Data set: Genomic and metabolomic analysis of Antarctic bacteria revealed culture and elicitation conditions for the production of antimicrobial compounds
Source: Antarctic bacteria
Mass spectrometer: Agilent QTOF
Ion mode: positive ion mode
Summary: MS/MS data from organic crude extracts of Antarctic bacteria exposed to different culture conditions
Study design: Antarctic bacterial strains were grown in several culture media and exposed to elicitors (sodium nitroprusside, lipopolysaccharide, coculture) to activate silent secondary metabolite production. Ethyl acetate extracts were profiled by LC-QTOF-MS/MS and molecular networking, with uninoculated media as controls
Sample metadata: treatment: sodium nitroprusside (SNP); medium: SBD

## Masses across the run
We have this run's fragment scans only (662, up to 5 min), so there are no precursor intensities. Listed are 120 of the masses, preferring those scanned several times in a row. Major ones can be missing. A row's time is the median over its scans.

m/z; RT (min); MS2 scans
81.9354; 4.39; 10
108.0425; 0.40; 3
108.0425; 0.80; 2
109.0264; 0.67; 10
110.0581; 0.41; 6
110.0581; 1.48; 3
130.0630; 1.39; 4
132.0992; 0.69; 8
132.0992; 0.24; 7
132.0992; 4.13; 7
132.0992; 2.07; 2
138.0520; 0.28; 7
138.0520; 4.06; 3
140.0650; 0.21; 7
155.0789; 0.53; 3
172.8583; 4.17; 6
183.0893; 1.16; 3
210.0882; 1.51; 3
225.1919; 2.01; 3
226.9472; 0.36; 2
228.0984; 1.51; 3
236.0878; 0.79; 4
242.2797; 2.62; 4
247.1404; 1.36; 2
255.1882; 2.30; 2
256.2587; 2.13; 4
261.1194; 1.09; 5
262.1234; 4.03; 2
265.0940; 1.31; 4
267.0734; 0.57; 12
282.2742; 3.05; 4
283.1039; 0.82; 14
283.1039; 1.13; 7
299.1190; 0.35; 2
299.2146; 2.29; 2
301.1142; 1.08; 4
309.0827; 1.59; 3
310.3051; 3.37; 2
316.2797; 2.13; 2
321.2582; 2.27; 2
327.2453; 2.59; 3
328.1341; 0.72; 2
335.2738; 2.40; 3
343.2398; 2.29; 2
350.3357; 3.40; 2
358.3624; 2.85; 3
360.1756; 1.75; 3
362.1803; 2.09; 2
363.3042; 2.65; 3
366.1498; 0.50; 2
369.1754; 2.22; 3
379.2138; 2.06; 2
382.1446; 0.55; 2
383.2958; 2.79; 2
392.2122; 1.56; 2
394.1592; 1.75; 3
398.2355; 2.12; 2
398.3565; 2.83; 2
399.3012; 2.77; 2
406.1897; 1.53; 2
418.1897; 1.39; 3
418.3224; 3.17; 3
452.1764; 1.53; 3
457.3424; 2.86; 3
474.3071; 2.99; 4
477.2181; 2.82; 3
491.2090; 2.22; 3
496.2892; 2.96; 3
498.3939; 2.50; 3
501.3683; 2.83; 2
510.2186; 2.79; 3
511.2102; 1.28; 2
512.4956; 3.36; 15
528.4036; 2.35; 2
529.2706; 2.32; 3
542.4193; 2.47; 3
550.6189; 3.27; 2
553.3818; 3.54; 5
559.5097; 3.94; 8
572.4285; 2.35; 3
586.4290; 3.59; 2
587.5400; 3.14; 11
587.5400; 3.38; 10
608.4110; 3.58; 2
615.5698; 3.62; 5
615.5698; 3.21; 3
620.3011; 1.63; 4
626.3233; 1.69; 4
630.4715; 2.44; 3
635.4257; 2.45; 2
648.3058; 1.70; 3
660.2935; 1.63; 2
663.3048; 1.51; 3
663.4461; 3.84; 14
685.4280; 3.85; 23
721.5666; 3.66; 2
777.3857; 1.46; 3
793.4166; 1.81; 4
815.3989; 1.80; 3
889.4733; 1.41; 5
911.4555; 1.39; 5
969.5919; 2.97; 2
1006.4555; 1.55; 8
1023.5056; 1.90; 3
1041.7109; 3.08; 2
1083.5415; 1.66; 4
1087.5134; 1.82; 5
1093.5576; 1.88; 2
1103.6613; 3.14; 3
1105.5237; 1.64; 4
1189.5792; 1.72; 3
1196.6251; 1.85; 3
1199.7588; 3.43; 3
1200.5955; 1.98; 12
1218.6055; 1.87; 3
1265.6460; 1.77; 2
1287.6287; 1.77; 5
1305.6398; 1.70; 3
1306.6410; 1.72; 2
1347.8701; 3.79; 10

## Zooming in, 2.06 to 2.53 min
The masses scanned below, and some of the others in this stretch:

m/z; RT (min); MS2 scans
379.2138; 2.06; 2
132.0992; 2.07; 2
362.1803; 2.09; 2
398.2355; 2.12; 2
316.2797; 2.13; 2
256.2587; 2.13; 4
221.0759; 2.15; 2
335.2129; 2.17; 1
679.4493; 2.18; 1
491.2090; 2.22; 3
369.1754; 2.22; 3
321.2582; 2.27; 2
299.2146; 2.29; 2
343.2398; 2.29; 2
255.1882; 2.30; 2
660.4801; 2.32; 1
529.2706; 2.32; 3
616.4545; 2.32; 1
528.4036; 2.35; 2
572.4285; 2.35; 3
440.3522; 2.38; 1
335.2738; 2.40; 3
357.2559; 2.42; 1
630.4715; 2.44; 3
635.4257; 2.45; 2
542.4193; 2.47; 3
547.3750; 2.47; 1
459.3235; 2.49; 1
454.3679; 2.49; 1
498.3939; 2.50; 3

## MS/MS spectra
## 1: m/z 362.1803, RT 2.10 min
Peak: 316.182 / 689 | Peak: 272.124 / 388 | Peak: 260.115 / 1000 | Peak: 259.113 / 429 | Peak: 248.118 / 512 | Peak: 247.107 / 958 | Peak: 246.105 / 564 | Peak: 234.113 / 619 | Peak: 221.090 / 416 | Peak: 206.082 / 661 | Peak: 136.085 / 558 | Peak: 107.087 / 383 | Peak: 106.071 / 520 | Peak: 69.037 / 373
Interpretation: By mass alone: 107.087 C8H11+.

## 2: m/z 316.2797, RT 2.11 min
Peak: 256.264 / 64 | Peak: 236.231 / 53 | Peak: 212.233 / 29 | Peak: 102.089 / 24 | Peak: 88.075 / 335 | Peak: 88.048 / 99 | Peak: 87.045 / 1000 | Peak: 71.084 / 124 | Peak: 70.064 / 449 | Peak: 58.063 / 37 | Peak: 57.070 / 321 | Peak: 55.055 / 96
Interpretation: By mass alone: 88.075 C4H10NO+, 87.045 C4H7O2+, 71.084 C5H11+, 70.064 C4H8N+, 57.070 C4H9+.

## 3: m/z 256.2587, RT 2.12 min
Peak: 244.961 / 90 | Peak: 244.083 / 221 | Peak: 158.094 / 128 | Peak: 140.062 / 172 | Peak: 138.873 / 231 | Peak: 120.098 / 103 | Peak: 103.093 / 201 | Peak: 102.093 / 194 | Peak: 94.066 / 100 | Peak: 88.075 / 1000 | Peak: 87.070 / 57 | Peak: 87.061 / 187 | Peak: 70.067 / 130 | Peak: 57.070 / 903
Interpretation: Not annotated.

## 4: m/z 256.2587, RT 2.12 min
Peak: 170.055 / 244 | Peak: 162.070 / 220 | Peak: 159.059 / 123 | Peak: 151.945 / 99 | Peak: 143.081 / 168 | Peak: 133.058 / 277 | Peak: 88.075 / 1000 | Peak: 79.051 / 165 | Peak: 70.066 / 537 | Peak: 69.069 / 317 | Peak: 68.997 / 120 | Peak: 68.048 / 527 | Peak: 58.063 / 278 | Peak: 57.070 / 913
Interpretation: Unknown.

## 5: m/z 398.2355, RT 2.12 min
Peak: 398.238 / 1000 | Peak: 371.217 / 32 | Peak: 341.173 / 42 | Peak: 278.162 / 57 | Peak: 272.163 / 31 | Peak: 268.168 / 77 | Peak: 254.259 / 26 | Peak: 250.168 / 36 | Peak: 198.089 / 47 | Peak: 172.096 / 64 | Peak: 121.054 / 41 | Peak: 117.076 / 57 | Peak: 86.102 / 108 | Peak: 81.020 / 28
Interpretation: Ion formula probably C21H33N3NaO3+. This ion alone may not settle the call.

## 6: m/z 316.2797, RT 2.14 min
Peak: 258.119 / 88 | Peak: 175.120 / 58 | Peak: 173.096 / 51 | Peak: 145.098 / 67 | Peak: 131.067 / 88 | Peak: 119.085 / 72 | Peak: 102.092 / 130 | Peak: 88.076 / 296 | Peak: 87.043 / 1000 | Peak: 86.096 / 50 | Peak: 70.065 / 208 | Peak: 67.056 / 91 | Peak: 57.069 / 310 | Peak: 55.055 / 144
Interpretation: By mass alone: 88.076 C4H10NO+, 87.043 C4H7O2+, 70.065 C4H8N+, 57.069 C4H9+, 55.055 C4H7+.

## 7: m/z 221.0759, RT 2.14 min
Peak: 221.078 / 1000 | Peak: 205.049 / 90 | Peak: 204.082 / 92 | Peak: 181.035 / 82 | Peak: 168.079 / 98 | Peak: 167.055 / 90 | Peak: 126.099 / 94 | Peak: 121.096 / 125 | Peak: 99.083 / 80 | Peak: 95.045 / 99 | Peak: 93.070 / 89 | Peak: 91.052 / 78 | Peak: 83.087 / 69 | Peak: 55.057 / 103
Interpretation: By mass alone: 83.087 C6H11+.

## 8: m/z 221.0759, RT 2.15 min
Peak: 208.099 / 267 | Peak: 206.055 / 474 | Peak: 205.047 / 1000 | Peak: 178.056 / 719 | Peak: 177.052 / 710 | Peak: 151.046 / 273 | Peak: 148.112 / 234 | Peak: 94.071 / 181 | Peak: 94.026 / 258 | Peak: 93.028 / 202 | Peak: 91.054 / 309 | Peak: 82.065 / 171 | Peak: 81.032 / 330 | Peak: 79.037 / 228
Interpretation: By mass alone: 91.054 C7H7+, 82.065 C5H8N+.

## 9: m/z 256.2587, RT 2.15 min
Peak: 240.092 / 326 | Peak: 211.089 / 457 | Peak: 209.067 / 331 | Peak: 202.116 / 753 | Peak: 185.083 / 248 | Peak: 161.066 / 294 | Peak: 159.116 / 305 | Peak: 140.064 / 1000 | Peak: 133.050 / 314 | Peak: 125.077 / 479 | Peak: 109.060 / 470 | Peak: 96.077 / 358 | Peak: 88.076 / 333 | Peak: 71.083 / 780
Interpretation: No confident match or formula.

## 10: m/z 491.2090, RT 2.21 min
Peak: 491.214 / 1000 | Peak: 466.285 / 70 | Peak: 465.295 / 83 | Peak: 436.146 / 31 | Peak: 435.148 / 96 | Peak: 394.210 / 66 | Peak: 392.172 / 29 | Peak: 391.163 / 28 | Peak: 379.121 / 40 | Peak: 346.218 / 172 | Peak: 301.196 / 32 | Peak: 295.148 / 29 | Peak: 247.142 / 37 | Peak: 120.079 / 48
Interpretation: Precursor loses C4H8 to 435.148.

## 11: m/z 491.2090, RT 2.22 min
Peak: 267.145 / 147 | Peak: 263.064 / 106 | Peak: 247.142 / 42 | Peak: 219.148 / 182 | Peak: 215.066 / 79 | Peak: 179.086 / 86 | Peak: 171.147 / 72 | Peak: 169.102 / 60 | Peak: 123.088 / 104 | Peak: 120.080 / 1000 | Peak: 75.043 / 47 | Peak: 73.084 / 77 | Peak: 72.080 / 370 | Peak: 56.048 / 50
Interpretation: By mass alone: 72.080 C4H10N+, 56.048 C3H6N+.

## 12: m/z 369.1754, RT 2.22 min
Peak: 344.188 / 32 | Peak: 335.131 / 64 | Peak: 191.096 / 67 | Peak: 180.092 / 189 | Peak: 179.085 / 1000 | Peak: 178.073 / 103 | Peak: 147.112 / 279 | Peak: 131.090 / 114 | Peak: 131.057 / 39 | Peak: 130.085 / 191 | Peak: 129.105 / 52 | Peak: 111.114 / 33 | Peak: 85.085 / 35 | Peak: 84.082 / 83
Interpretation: Ion formula C21H25N2O4+; adduct and structure open. This scan alone may not settle the call.

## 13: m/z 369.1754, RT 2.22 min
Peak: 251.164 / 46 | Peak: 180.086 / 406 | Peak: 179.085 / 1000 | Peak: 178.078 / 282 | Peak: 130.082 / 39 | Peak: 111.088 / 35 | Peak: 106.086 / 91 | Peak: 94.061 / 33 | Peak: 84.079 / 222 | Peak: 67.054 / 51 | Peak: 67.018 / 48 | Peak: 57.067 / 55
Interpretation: Assigned product ions: 179.085 C14H11+, 106.086 C4H12NO2+, 84.079 C5H10N+. C21H25N2O4+; most likely C21H24N2O4 as [M+H]+. No structure assigned. Class: Fluorenes.

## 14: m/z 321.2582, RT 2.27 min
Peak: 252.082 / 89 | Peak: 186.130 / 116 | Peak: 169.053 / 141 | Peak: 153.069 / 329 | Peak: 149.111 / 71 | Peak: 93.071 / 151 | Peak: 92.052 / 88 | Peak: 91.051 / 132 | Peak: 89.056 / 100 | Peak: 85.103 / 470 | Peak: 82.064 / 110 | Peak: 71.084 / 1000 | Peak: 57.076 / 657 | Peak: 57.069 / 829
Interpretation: By mass alone: 93.071 C7H9+, 71.084 C5H11+, 57.069 C4H9+.

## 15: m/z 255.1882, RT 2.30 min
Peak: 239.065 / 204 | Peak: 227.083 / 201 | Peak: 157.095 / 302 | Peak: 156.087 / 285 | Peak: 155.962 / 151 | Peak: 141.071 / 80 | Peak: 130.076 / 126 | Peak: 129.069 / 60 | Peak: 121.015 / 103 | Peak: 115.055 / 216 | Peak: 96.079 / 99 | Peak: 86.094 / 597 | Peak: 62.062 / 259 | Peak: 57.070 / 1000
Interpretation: By mass alone: 57.070 C4H9+.

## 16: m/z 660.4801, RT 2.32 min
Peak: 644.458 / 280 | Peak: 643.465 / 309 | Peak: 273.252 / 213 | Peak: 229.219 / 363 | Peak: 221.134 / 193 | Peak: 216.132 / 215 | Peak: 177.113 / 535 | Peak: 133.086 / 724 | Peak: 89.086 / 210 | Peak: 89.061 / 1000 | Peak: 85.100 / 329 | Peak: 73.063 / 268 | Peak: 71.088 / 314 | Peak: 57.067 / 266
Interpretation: Ion formula probably C32H70NO12+. This scan alone may not settle the call.

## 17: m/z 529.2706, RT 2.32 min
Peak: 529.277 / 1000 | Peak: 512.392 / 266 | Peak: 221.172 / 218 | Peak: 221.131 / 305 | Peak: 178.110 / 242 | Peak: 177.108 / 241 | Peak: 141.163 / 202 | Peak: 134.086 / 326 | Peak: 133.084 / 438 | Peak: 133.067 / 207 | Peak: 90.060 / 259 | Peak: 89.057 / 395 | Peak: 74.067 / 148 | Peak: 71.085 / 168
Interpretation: By mass alone: 141.163 C10H21+, 71.085 C5H11+.

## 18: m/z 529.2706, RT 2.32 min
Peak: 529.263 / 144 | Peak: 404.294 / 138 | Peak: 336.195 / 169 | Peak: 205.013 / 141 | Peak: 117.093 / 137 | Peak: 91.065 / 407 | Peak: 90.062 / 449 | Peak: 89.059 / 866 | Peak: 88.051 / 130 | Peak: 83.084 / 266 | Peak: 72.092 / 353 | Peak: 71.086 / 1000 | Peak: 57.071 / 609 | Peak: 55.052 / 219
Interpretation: By mass alone: 89.059 C4H9O2+, 83.084 C6H11+, 71.086 C5H11+, 57.071 C4H9+.

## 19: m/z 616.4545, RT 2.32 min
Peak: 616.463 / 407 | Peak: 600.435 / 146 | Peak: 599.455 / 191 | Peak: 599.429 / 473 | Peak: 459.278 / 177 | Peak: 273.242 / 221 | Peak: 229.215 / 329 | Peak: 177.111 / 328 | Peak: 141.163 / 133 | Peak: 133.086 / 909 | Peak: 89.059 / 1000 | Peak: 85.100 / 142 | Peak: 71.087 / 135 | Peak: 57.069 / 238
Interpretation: C30H66NO11+; most likely C30H62O11 as [M+NH4]+. No structure assigned. Class: Organooxygen compounds. This scan alone may not settle the call.
Candidates for C30H62O11 [M+NH4]+, with the chance of each:
  CCCCCCCCCCOCCOCCOCCOCCOCCOCCOCCOCCOCCOCCO, p=39%
  something else, p=61%

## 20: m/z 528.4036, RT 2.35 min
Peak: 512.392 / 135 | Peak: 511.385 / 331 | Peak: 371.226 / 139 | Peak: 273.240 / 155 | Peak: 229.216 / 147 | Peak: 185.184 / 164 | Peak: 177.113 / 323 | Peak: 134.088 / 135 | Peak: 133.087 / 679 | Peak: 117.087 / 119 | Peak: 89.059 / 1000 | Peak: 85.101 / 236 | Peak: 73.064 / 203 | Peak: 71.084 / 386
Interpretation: Assigned ions: 511.385 C26H55O9+, 133.087 C6H13O3+, 89.059 C4H9O2+, 71.084 C5H11+. [M+NH4]+ of C26H54O9; a weak lead is CCCCCCCCCCOCCOCCOCCOCCOCCOCCOCCOCCO or something close to it.

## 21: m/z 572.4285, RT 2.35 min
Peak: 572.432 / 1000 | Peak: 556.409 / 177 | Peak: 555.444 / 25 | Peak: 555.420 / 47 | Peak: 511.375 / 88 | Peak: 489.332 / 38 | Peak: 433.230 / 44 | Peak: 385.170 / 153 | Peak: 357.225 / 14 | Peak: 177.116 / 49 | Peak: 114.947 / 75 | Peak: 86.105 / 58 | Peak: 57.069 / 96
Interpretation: Ion formula probably C28H62NO10+. This scan alone may not settle the call.

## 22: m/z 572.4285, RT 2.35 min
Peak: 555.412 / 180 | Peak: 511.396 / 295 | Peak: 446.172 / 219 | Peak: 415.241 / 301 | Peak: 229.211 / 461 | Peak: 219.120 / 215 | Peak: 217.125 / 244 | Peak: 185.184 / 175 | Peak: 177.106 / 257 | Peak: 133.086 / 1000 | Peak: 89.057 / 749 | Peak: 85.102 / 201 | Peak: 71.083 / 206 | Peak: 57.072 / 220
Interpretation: Ion formula C28H62NO10+; adduct and structure open. This scan alone may not settle the call. Much of the strong signal is not assigned to this ion.

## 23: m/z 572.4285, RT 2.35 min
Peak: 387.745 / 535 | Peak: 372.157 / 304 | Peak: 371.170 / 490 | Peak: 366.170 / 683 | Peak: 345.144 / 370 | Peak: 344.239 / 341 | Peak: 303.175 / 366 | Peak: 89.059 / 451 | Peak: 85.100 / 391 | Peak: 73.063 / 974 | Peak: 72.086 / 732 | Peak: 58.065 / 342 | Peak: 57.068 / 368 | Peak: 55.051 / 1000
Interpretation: Ion formula probably C28H62NO10+. This scan alone may not settle the call. Much of the strong signal is not assigned to this ion.

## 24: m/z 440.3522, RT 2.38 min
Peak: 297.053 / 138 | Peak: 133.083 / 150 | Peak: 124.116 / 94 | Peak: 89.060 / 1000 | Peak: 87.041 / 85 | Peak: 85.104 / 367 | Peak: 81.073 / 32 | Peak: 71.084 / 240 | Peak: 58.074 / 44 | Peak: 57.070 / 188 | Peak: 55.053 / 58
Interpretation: C22H50NO7+; most likely C22H46O7 as [M+NH4]+. No structure assigned. This scan alone may not settle the call.
Candidates for C22H46O7 [M+NH4]+, with the chance of each:
  CCCCCCCCCCOCCOCCOCCOCCOCCOCCO, p=41%
  CC(C)CCCCCCCOCCOCCOCCOCCOCCOCCO, p=5%
  something else, p=54%

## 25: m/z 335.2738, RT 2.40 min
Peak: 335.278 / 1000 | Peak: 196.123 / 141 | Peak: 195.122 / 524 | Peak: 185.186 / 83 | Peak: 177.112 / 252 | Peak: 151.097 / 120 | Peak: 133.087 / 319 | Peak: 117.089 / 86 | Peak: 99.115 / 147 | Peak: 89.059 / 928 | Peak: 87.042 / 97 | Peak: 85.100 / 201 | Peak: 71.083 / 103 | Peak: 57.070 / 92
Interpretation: Peaks explained: 195.122 C8H19O5+, 151.097 C6H15O4+, 99.115 C7H15+, 85.100 C6H13+. [M+H]+ of C18H38O5; a weak lead is 2-[2-[2-(2-decoxyethoxy)ethoxy]ethoxy]ethanol, CCCCCCCCCCOCCOCCOCCOCCO or something close to it.

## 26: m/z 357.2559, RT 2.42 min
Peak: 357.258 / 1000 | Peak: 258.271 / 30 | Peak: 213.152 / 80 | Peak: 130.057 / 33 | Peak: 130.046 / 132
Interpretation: Elutes with scan 25, and the two masses fit one molecule, C18H38O5, as [M+H]+ there and [M+Na]+ here. The ion is then C18H38NaO5+.

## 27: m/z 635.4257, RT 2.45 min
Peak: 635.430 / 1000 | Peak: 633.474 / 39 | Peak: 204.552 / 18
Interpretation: Ion formula C31H64NaO11+; adduct and structure open. This ion alone may not settle the call.

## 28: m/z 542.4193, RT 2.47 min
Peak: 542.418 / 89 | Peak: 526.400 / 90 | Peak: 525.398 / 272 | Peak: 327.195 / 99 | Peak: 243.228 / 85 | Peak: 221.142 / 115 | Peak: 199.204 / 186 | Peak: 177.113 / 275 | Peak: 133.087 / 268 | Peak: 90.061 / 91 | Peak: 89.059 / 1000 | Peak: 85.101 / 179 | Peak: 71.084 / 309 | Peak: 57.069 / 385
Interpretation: Fragments: 89.059 C4H9O2+, 71.084 C5H11+, 57.069 C4H9+. [M+NH4]+ of C27H56O9; a weak lead is CCCCCCCCCCCOCCOCCOCCOCCOCCOCCOCCOCCO or something close to it. Class: Organooxygen compounds.

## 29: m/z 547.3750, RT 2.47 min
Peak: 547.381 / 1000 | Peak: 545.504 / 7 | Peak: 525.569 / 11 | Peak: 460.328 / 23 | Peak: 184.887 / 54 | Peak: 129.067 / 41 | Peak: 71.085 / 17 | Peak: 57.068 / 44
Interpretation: Comes out with scan 28, and together they fit one molecule, C27H56O9, as [M+NH4]+ there and [M+Na]+ here. That would make the ion C27H56NaO9+.

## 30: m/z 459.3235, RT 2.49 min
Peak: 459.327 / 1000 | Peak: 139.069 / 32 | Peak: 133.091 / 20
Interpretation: Ion formula C23H48NaO7+; adduct and structure open. This ion alone may not settle the call.

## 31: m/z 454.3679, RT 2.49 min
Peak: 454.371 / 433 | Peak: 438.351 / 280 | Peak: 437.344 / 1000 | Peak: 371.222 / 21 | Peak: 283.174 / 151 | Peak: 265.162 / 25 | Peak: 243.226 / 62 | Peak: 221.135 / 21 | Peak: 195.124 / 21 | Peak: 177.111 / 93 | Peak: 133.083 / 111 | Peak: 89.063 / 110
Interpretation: C23H52NO7+; most likely C23H48O7 as [M+NH4]+. No structure assigned. Class: Organooxygen compounds. This scan alone may not settle the call.
Candidates for C23H48O7 [M+NH4]+, with the chance of each:
  CCCCCCCCCCCOCCOCCOCCOCCOCCOCCO, p=17%
  something else, p=83%

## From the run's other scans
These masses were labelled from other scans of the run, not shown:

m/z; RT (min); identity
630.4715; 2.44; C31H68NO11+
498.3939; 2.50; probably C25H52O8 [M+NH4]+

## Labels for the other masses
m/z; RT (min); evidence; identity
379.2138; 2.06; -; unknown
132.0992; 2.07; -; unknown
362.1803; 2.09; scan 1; unknown
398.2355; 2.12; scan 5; tentatively C21H33N3NaO3+
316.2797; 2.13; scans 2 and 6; unknown
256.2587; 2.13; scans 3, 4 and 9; unknown
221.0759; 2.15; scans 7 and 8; unknown
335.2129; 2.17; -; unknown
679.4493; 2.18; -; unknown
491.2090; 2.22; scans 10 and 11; unknown
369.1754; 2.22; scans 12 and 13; probably C21H24N2O4 [M+H]+
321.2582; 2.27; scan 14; unknown
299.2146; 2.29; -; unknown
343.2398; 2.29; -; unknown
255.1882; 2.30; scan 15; unknown
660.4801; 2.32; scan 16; tentatively C32H70NO12+
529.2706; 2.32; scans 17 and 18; unknown
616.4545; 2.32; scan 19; probably C30H62O11 [M+NH4]+
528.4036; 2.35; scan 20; tentatively CCCCCCCCCCOCCOCCOCCOCCOCCOCCOCCOCCO or an isomer, C26H54O9 [M+NH4]+, usually a lab contaminant
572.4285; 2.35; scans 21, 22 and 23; tentatively C28H62NO10+
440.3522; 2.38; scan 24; probably C22H46O7 [M+NH4]+
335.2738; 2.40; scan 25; tentatively 2-[2-[2-(2-decoxyethoxy)ethoxy]ethoxy]ethanol or an isomer, C18H38O5 [M+H]+, usually a lab contaminant
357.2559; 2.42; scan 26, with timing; probably [M+Na]+ of the molecule that gives 335.2738 (C18H38O5), usually a lab contaminant
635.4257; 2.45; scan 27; probably C31H64NaO11+
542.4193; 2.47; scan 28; tentatively CCCCCCCCCCCOCCOCCOCCOCCOCCOCCOCCOCCO or an isomer, C27H56O9 [M+NH4]+, usually a lab contaminant
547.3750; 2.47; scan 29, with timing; probably [M+Na]+ of the molecule that gives 542.4193 (tentatively CCCCCCCCCCCOCCOCCOCCOCCOCCOCCOCCOCCO or an isomer), usually a lab contaminant
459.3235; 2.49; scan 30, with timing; probably [M+Na]+ of the molecule that gives 454.3679 (C23H48O7)
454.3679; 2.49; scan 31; probably C23H48O7 [M+NH4]+

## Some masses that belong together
- At 2.40 min, 2 masses probably come from one molecule, tentatively 2-[2-[2-(2-decoxyethoxy)ethoxy]ethoxy]ethanol or an isomer (C18H38O5), usually a lab contaminant: 335.2738 [M+H]+ and 357.2559 [M+Na]+.
- At 2.47 min, 2 masses probably come from one molecule, tentatively CCCCCCCCCCCOCCOCCOCCOCCOCCOCCOCCOCCO or an isomer (C27H56O9), usually a lab contaminant: 542.4193 [M+NH4]+ and 547.3750 [M+Na]+.
- At 2.49 min, 2 masses probably come from one molecule, C23H48O7: 454.3679 [M+NH4]+ and 459.3235 [M+Na]+.